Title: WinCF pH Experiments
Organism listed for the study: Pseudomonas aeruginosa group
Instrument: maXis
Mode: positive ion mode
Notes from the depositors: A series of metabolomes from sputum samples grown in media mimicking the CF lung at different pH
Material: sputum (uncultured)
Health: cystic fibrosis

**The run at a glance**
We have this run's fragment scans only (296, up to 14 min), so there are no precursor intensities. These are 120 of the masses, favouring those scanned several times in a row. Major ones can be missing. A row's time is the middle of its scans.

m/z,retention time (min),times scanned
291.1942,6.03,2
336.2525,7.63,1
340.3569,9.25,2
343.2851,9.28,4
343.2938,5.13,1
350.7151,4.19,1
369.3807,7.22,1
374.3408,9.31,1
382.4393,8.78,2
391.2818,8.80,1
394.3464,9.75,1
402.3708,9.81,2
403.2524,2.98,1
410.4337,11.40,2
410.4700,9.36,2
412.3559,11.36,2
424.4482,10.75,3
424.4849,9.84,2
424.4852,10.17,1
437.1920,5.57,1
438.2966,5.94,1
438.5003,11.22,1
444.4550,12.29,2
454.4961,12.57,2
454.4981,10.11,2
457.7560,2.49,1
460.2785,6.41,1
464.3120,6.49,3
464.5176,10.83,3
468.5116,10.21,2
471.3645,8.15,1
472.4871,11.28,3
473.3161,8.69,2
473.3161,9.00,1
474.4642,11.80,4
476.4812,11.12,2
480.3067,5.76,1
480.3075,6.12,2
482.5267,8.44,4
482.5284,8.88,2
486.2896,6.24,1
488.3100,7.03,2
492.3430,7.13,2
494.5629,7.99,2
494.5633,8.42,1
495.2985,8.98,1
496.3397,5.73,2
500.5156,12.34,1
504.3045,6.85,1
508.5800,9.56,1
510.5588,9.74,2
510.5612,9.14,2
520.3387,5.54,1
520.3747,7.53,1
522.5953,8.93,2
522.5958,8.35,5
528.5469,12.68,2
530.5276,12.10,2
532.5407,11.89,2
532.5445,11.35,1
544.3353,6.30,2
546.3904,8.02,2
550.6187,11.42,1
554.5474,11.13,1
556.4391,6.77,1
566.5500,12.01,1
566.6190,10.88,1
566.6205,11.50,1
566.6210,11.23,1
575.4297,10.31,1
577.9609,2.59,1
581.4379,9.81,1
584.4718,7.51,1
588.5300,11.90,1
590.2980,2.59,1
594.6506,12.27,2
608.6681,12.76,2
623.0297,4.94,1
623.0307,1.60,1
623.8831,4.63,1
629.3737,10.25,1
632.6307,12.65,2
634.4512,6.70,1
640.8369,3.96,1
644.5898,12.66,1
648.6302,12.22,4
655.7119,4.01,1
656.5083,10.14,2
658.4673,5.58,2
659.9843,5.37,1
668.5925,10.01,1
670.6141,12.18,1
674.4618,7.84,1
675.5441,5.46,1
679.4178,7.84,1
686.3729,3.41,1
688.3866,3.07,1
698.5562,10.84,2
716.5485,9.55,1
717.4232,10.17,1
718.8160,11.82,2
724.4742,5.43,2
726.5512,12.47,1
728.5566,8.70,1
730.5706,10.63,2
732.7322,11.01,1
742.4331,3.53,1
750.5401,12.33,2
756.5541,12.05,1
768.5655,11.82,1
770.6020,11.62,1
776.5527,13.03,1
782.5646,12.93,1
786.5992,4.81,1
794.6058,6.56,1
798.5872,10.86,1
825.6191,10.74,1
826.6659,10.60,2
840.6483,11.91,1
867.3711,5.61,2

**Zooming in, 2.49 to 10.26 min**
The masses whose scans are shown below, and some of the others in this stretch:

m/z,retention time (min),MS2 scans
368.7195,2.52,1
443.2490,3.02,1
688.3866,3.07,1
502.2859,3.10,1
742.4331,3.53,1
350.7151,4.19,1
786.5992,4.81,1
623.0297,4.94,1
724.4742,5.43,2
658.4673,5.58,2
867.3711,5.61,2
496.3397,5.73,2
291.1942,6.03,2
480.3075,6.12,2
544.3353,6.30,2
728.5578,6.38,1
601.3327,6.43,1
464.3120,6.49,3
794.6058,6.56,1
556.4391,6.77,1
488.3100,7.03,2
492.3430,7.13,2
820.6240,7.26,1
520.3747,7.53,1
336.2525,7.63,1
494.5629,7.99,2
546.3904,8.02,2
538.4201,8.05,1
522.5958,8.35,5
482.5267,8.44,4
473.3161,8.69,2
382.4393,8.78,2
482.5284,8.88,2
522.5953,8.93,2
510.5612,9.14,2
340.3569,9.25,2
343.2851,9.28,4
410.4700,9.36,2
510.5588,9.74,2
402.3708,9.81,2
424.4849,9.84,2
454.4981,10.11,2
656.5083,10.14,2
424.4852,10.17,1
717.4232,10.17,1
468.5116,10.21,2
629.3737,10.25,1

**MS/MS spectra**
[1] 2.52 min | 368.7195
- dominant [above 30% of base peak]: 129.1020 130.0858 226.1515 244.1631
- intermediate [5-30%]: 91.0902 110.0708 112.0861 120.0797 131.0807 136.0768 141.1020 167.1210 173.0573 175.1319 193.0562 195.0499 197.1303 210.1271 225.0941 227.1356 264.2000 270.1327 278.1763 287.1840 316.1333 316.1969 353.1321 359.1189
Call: Fragments with one fitting formula: 131.0807 C5H11N2O2+, 112.0861 C5H10N3+, 110.0708 C5H8N3+. Commonly read as 110.0708 (histidine immonium), though other structures fit.

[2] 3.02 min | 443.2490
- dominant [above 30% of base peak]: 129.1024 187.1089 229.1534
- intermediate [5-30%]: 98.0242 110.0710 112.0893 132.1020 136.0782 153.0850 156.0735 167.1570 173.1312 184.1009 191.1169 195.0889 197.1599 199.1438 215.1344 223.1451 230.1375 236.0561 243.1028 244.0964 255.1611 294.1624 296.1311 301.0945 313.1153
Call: Fragments with one fitting formula: 129.1024 C6H13N2O+, 98.0242 C4H4NO2+.

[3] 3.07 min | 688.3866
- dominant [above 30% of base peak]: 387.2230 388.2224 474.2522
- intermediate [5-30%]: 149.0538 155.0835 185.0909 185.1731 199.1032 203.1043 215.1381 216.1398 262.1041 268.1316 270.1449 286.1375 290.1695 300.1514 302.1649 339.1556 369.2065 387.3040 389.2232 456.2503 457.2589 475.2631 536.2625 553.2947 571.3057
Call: Tentatively Hydroxychloroquine, CCN(CCO)CCCC(C)Nc1ccnc2cc(Cl)ccc12 or a related isomer (C18H26ClN3O, [2M+NH4]+). Another ion of the same compound would help confirm this.
Peak formulas, by exact mass: 262.1041 C10H12N7O2+ | 300.1514 C19H23ClN+ | 387.2230 C22H37Cl2O+ | 456.2503 C25H35ClN5O+ | 474.2522 C21H38Cl2N7O+ | 475.2631 C28H41Cl2N2+ | 536.2625 C26H40Cl2N7O+ | 571.3057 C31H45Cl2N6+

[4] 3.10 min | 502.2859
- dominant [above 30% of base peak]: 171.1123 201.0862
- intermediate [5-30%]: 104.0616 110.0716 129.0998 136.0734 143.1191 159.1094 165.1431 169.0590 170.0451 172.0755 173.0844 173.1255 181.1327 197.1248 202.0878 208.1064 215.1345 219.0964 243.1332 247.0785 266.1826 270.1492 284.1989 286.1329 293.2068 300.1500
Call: No annotation.

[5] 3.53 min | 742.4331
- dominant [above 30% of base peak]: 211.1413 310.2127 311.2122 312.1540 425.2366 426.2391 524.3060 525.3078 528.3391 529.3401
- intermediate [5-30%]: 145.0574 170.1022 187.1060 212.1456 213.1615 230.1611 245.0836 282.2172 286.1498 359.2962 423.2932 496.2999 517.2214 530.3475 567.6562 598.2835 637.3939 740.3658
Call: Ion C34H60N7O11+, likely [M+H]+ of C34H59N7O11; structure open. This scan alone may not settle the call.
Peak formulas, by exact mass: 211.1413 C9H17N5O+• | 230.1611 C9H20N5O2+ | 282.2172 C15H28N3O2+ | 310.2127 C16H28N3O3+ | 311.2122 C20H27N2O+ | 312.1540 C14H22N3O5+ | 359.2962 C24H39O2+ | 517.2214 C20H33N6O10+ | 598.2835 C25H40N7O10+ | 637.3939 C31H53N6O8+

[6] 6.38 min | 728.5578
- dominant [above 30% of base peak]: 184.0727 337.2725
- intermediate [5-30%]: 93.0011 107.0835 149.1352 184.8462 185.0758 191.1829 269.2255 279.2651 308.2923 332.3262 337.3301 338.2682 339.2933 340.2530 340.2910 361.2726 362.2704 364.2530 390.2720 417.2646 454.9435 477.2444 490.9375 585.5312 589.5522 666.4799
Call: Ion formula probably C41H79NO7P+.

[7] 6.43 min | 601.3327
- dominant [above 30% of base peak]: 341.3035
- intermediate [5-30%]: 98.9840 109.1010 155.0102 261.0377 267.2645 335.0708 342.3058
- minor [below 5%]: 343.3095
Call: Lipid LPI 18:0 (C27H53O12P, [M+H]+); chains and positions are not fixed.
Peak formulas, by exact mass: 98.9840 H4O4P+ | 109.1010 C8H13+ | 155.0102 C3H8O5P+ | 341.3035 C21H41O3+

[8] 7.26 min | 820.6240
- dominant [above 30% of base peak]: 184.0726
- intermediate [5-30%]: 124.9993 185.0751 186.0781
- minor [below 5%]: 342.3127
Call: Probably PC O-40:6, C48H86NO7P, as [M+H]+.
Peak formulas, by exact mass: 124.9993 C2H6O4P+ | 184.0726 C5H15NO4P+

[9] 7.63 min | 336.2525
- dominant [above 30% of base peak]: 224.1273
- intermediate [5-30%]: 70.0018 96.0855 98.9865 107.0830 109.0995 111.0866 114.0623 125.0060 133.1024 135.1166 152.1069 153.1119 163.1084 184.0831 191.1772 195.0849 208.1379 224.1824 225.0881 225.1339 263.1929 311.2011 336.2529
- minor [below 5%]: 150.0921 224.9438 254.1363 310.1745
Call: Composition C20H34NO3+; not identified further.
Peak formulas, by exact mass: 135.1166 C10H15+ | 150.0921 C9H12NO+ | 152.1069 C9H14NO+ | 224.1273 C12H18NO3+ | 336.2529 C20H34NO3+ precursor

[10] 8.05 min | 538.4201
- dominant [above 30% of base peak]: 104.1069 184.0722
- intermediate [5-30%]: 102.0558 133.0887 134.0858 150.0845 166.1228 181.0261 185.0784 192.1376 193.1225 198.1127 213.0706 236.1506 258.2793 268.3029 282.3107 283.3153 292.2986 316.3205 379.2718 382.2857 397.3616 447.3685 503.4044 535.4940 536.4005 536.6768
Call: Fragments with one fitting formula: 166.1228 C10H16NO+, 104.1069 C5H14NO+, 102.0558 C4H8NO2+. Commonly read as 104.1069 (choline), though other structures fit.

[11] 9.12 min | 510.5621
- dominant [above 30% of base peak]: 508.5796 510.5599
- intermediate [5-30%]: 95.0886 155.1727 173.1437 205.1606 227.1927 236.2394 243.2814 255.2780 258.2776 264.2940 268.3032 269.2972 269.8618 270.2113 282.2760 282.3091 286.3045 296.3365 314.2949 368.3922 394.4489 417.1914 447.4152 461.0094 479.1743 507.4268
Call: Ion formula probably C34H72NO+. This scan alone may not settle the call. Much of the strong signal is not assigned to this ion.

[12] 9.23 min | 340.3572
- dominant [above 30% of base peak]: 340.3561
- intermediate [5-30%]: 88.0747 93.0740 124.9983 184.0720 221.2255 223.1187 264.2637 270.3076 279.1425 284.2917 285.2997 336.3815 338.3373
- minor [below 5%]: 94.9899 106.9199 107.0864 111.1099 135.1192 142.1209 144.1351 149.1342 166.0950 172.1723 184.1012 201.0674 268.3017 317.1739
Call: Fragments with one fitting formula: 107.0864 C8H11+, 88.0747 C4H10NO+.

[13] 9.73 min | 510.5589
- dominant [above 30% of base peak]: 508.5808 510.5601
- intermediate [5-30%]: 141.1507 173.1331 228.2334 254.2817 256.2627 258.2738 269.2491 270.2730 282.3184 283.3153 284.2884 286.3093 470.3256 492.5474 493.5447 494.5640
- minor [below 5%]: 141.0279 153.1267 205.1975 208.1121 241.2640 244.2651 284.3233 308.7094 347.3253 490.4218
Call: Ion formula probably C34H72NO+. This scan alone may not settle the call.

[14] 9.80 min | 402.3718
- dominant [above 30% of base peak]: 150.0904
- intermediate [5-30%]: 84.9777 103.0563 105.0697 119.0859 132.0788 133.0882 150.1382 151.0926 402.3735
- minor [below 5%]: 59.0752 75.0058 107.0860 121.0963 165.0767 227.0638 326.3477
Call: Ion formula probably C27H48NO+. This scan alone may not settle the call.
Peak formulas, by exact mass: 105.0697 C8H9+ | 107.0860 C8H11+ | 119.0859 C9H11+ | 150.0904 C9H12NO+ | 402.3735 C27H48NO+ precursor

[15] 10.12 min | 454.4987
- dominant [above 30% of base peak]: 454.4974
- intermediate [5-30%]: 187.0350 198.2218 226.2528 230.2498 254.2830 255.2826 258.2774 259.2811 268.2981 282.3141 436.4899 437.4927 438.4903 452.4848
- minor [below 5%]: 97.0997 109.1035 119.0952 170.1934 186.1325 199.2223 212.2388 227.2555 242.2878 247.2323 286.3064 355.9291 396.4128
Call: Ion formula probably C30H64NO+.

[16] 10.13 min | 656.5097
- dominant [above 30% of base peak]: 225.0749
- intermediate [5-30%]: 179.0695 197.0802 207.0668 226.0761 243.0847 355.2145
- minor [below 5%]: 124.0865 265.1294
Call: Ion C37H70NO8+, likely [M+NH4]+ of C37H66O8; structure open.
Peak formulas, by exact mass: 179.0695 C10H11O3+ | 197.0802 C10H13O4+ | 207.0668 C14H9NO+• | 225.0749 C11H13O5+ | 243.0847 C11H15O6+ | 265.1294 C11H21O7+

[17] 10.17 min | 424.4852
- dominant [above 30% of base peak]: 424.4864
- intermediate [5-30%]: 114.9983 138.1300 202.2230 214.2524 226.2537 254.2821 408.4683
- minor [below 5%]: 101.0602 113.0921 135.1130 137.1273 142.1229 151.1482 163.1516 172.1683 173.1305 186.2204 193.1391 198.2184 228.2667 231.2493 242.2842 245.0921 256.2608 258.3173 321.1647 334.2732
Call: Fragments with one fitting formula: 151.1482 C11H19+, 142.1229 C8H16NO+, 101.0602 C5H9O2+.

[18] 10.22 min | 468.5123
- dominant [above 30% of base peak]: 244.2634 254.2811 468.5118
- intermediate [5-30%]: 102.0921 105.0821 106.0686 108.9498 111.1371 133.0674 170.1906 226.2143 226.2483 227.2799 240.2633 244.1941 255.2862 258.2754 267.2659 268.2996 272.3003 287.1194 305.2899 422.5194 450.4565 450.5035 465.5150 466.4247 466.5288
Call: Ion formula probably C31H66NO+. This scan alone may not settle the call. Much of the strong signal is not assigned to this ion.

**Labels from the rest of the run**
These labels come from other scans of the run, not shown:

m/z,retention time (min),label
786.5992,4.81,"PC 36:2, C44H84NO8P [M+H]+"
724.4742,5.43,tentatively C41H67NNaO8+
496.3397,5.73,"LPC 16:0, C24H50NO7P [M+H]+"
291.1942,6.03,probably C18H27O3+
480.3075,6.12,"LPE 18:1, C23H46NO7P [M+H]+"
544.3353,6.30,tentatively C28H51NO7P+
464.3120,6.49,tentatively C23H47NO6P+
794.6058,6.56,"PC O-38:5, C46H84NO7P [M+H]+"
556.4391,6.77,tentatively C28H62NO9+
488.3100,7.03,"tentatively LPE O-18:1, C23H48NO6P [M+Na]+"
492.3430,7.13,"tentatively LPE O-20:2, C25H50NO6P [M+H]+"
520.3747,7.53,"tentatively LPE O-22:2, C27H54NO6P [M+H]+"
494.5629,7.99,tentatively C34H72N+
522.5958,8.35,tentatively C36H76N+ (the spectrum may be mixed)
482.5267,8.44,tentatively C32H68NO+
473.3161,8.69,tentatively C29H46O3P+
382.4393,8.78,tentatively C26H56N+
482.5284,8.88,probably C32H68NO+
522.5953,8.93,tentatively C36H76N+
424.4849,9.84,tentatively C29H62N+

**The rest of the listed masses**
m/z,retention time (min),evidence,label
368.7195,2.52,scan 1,unknown
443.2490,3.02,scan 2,unknown
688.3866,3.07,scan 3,"tentatively Hydroxychloroquine or an isomer, C18H26ClN3O [2M+NH4]+"
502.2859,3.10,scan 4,unknown
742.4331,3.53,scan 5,probably C34H59N7O11 [M+H]+
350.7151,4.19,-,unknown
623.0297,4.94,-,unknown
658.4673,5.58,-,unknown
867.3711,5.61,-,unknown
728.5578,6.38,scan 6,tentatively C41H79NO7P+
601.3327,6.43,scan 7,"LPI 18:0, C27H53O12P [M+H]+"
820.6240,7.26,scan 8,"likely PC O-40:6, C48H86NO7P [M+H]+"
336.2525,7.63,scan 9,C20H34NO3+
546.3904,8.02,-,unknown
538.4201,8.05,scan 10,unknown
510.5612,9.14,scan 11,tentatively C34H72NO+ (the spectrum may be mixed)
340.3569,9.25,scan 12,unknown
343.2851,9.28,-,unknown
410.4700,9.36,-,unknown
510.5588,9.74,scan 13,tentatively C34H72NO+
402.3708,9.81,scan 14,tentatively C27H48NO+
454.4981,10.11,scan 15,tentatively C30H64NO+
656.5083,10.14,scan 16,probably C37H66O8 [M+NH4]+
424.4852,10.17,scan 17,unknown
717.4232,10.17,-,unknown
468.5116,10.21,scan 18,tentatively C31H66NO+ (the spectrum may be mixed)
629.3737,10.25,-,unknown